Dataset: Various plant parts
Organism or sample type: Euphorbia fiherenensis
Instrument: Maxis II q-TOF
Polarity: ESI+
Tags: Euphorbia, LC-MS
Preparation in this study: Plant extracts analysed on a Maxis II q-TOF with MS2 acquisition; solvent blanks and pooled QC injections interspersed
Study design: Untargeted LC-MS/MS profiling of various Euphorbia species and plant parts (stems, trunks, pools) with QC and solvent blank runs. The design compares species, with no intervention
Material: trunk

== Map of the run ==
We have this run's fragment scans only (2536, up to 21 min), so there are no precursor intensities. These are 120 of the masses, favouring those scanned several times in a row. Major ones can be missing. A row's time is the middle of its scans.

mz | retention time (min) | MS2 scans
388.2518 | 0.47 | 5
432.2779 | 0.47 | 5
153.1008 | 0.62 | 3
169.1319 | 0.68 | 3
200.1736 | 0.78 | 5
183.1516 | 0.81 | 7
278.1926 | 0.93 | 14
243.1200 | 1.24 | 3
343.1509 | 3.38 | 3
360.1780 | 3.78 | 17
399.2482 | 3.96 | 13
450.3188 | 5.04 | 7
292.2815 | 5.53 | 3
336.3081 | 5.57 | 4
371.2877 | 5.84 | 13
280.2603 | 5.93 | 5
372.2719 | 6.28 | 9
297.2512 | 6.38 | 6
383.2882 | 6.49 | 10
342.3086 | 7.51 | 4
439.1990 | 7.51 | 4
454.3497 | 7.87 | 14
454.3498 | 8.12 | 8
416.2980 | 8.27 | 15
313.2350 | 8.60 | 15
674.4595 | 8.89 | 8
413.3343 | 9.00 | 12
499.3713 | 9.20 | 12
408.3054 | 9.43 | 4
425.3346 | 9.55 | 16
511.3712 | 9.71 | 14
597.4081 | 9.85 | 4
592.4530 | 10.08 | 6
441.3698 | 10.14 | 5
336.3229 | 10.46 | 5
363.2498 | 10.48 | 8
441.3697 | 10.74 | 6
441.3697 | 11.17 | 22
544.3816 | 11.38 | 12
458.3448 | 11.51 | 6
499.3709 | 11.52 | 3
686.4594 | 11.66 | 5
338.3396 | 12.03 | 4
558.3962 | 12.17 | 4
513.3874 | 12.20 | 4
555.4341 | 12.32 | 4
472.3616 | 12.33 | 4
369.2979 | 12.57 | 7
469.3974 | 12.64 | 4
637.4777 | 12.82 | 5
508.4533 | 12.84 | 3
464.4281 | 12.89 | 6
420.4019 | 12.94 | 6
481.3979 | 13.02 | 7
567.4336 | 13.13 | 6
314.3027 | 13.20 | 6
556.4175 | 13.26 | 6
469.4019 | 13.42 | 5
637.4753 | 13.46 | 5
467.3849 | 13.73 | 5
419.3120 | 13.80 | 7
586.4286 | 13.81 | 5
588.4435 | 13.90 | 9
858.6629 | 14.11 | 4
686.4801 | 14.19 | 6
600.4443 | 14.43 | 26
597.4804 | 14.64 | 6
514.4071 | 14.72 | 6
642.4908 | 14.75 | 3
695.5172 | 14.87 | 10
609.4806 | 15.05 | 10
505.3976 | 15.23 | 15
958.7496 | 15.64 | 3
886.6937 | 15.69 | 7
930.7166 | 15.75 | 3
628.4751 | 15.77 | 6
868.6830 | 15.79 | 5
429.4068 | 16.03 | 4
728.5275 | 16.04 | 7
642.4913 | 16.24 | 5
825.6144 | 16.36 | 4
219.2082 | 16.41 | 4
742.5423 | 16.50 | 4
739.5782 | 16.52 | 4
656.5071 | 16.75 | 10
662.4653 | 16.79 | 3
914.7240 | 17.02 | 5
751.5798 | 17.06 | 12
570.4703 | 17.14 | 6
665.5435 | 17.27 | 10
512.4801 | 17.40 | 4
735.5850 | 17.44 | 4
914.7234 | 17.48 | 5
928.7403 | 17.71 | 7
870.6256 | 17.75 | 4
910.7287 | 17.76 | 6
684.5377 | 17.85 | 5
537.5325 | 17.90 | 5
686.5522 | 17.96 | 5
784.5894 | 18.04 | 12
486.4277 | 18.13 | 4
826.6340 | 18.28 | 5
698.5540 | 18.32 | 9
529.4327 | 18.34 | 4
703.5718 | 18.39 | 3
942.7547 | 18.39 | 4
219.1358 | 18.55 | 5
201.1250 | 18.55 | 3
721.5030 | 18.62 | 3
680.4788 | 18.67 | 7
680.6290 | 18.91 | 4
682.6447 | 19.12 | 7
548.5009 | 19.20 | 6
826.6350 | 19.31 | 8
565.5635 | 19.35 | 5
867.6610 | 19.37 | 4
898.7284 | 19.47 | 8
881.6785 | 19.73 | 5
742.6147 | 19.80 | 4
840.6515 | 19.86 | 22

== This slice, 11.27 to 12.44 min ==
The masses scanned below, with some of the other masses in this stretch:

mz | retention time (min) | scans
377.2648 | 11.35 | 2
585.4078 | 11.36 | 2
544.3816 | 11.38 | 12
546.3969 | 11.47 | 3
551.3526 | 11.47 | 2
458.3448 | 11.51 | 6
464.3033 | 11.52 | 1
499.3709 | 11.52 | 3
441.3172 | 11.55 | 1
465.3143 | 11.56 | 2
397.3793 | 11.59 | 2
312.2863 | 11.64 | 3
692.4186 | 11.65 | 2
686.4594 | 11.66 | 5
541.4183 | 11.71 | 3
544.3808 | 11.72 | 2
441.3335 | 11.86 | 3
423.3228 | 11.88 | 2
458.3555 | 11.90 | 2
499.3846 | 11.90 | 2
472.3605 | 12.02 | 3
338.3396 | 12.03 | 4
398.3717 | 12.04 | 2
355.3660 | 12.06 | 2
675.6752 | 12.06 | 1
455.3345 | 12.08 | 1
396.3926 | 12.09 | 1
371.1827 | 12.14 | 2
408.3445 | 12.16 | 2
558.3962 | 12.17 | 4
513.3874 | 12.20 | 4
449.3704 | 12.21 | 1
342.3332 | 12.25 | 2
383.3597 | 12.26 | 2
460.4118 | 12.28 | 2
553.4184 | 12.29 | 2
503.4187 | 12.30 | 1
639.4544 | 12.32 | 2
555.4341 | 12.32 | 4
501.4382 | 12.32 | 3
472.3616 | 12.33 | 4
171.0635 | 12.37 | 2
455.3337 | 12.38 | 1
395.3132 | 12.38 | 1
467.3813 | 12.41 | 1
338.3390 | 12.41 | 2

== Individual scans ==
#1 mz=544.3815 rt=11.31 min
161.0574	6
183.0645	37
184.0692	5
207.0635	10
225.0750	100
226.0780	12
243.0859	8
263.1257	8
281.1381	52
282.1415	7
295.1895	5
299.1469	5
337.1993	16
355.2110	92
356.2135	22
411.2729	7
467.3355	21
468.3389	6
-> Ion formula probably C29H54NO8+.

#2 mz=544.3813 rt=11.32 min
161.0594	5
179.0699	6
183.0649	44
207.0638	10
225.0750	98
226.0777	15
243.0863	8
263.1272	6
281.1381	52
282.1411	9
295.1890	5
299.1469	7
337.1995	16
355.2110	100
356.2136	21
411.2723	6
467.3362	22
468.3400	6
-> Ion formula probably C29H54NO8+.

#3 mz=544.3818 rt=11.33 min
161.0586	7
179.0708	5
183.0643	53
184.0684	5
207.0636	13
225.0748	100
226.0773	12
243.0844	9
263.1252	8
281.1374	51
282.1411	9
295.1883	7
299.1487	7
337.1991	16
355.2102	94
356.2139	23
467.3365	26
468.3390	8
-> Ion formula probably C29H54NO8+.

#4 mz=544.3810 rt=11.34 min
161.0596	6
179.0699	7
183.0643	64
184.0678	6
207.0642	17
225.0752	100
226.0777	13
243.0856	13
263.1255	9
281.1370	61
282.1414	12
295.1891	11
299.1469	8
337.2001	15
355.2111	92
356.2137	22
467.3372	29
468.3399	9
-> Ion formula probably C29H54NO8+.

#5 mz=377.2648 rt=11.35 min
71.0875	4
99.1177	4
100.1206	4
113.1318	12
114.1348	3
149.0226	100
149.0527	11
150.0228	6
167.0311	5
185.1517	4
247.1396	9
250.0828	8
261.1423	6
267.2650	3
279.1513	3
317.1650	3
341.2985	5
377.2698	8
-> Ion formula probably C23H37O4+.
Possible structures for C23H36O4 [M+H]+ (probability):
- 5% 2-O-decyl 1-O-pentyl benzene-1,2-dicarboxylate, CCCCCCCCCCOC(=O)c1ccccc1C(=O)OCCCCC
- 4% 2-pentadecoxycarbonylbenzoic acid, CCCCCCCCCCCCCCCOC(=O)c1ccccc1C(=O)O
- 3% CCCCC(CC)COC(=O)c1ccccc1C(=O)OC(CC)CCCC
- 3% 1-O-heptyl 2-O-(6-methylheptyl) benzene-1,2-dicarboxylate, CCCCCCCOC(=O)c1ccccc1C(=O)OCCCCCC(C)C
- 85% something else

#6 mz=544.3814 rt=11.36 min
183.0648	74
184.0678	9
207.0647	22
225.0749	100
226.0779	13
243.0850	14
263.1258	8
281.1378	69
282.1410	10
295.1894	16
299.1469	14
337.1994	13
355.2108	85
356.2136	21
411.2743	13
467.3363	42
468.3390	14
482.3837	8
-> Ion formula probably C29H54NO8+.

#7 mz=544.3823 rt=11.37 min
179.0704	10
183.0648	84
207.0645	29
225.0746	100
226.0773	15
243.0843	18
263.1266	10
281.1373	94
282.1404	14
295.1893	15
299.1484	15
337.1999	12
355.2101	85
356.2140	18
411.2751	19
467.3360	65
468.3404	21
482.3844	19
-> Ion formula probably C29H54NO8+.

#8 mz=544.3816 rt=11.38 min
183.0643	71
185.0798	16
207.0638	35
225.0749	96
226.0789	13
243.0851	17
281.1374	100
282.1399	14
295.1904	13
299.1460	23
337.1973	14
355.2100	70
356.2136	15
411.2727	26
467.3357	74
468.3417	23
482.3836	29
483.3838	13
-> Ion formula probably C29H54NO8+.

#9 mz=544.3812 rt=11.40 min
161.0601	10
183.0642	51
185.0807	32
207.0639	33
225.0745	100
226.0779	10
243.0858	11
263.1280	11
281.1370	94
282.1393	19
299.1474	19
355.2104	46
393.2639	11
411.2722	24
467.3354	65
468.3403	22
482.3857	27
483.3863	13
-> Ion formula probably C29H54NO8+.

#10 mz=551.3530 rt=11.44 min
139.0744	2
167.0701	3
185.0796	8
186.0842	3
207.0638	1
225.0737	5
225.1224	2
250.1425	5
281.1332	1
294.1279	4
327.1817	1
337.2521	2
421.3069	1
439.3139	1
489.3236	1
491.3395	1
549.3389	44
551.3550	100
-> Ion formula probably C29H52NaO8+. This ion alone may not settle the call.

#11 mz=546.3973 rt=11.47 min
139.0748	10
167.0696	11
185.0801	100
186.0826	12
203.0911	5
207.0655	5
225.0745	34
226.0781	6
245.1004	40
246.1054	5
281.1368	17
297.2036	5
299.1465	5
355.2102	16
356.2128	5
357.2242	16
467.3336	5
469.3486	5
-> Likely formula C29H52O8 ([M+NH4]+, ion C29H56NO8+).

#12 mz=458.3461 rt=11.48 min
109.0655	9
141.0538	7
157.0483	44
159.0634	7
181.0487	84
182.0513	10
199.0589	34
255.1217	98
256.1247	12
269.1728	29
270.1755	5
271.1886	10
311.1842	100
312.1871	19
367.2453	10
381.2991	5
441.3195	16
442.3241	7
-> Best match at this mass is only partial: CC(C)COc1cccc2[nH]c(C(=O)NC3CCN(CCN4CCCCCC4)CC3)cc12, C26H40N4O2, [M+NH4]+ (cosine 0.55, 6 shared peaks). No confident formula. Losses from the precursor: NH3 to 441.3195.

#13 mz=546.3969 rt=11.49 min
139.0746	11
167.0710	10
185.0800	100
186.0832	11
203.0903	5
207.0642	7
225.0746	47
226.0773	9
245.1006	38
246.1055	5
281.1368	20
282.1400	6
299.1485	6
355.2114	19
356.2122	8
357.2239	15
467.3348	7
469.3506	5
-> Likely formula C29H52O8 ([M+NH4]+, ion C29H56NO8+).

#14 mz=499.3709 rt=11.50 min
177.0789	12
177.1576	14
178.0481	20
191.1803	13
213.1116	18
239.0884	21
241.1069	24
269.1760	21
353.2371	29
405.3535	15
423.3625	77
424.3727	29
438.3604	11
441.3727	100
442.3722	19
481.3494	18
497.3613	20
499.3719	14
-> Ion formula probably C30H52NaO4+. This ion alone may not settle the call.

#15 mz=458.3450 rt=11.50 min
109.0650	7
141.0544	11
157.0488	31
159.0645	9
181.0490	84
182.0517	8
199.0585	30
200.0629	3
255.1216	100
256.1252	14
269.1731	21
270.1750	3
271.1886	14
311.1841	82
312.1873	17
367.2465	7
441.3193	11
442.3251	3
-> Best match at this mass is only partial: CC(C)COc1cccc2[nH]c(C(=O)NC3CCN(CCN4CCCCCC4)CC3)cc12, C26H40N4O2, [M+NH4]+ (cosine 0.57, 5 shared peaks). No confident formula. Losses from the precursor: NH3 to 441.3193.

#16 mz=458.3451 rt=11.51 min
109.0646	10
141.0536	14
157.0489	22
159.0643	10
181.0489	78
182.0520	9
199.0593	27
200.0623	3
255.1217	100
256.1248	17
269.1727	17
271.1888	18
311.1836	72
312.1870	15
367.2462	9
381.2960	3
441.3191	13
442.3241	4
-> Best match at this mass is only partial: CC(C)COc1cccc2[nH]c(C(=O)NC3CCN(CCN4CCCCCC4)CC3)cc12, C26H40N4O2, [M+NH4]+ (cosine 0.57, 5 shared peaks). No confident formula. Losses from the precursor: NH3 to 441.3191.

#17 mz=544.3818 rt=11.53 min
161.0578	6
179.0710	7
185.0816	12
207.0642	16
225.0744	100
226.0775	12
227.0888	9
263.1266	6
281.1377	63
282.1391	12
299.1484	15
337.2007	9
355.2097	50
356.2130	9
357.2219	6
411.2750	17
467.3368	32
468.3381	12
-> Ion formula probably C29H54NO8+.

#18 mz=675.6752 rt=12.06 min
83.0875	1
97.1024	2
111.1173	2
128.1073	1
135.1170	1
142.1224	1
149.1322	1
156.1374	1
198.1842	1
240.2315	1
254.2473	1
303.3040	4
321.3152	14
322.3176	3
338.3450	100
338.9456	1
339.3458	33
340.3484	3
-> Composition C44H87N2O2+; not identified further.

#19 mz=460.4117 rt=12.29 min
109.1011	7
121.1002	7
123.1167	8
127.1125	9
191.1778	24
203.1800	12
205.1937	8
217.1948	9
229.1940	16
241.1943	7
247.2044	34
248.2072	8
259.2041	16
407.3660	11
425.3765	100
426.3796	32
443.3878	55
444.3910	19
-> Likely formula C30H50O2 ([M+NH4]+, ion C30H54NO2+).

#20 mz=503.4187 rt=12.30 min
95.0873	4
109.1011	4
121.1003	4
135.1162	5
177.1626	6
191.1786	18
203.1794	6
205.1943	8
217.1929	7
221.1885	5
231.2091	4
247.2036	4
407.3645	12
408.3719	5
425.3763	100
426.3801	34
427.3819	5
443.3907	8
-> Ion formula probably C31H55N2O3+. This ion alone may not settle the call.

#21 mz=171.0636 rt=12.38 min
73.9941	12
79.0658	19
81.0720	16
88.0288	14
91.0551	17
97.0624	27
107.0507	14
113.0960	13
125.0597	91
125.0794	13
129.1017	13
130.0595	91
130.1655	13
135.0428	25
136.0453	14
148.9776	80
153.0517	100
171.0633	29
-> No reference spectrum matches. No confident formula. Losses from the precursor: H2O to 153.0517, 2 H2O to 135.0428, C2H2O3 to 97.0624.

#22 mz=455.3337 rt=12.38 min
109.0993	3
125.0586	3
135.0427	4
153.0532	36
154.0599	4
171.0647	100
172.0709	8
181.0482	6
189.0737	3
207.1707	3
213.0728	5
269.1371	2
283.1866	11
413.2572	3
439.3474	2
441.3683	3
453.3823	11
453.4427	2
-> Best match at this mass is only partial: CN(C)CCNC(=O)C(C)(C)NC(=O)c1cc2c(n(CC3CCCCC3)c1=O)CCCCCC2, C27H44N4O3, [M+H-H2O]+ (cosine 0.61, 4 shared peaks). No confident formula.

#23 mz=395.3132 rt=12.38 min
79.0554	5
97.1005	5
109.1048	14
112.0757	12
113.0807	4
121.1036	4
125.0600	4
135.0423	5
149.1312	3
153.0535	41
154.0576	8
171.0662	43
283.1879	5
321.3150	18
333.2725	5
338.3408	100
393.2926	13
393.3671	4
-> Ion formula probably C24H43O4+. This scan alone may not settle the call. Some main peaks are unassigned, so the spectrum may be mixed.

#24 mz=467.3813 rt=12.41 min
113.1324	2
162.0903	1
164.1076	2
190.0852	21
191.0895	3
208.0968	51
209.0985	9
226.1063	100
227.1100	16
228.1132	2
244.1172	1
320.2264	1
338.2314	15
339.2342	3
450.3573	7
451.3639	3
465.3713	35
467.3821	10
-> Ion formula probably C30H52NaO2+. This ion alone may not settle the call. Some main peaks are unassigned, so the spectrum may be mixed.

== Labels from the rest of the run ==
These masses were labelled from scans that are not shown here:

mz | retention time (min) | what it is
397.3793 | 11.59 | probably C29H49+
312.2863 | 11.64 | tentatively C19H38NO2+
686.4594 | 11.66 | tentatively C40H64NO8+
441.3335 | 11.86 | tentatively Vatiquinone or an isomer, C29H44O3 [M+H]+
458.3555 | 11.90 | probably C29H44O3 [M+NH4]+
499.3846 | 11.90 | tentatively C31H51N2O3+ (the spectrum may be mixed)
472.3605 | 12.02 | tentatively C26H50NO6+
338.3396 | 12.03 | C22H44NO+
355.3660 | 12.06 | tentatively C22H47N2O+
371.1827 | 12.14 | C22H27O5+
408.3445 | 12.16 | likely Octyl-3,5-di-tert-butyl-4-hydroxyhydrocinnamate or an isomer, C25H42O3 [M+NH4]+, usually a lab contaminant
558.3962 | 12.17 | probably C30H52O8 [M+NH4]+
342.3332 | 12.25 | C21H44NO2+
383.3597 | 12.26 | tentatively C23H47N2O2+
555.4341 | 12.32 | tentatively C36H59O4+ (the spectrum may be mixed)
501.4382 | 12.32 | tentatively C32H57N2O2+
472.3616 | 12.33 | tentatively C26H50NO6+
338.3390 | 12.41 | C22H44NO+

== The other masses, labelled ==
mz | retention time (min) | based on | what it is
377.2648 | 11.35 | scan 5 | tentatively C23H37O4+
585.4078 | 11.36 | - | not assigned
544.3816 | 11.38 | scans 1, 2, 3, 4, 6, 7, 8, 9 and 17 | tentatively C29H54NO8+
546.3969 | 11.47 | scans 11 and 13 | probably C29H52O8 [M+NH4]+
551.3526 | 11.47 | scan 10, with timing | probably [M+Na]+ of the molecule that gives 546.3969 (C29H52O8)
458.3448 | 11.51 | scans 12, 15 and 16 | not assigned
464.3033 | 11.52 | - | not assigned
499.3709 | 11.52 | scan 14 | tentatively C30H52NaO4+
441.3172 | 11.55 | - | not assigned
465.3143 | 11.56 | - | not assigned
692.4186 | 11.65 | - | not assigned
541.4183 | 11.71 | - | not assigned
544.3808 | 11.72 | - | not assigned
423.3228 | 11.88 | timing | probably [M+H-H2O]+ of the molecule that gives 441.3335 (tentatively Vatiquinone or an isomer)
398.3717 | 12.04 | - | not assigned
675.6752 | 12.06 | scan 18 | C44H87N2O2+
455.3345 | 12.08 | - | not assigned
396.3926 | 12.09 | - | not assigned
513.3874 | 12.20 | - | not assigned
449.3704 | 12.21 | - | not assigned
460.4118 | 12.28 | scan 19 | probably C30H50O2 [M+NH4]+
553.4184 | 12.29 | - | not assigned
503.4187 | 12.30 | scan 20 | tentatively C31H55N2O3+
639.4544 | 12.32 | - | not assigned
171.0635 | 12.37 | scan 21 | not assigned
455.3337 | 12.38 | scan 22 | not assigned
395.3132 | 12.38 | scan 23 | tentatively C24H43O4+ (the spectrum may be mixed)
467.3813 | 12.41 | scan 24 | tentatively C30H52NaO2+ (the spectrum may be mixed)

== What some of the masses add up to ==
- At 11.47 min, 2 masses probably come from one molecule, C29H52O8: 546.3969 [M+NH4]+ and 551.3526 [M+Na]+.
- At 11.86 min, 2 masses probably come from one molecule, tentatively Vatiquinone or an isomer (C29H44O3): 441.3335 [M+H]+ and 423.3228 [M+H-H2O]+.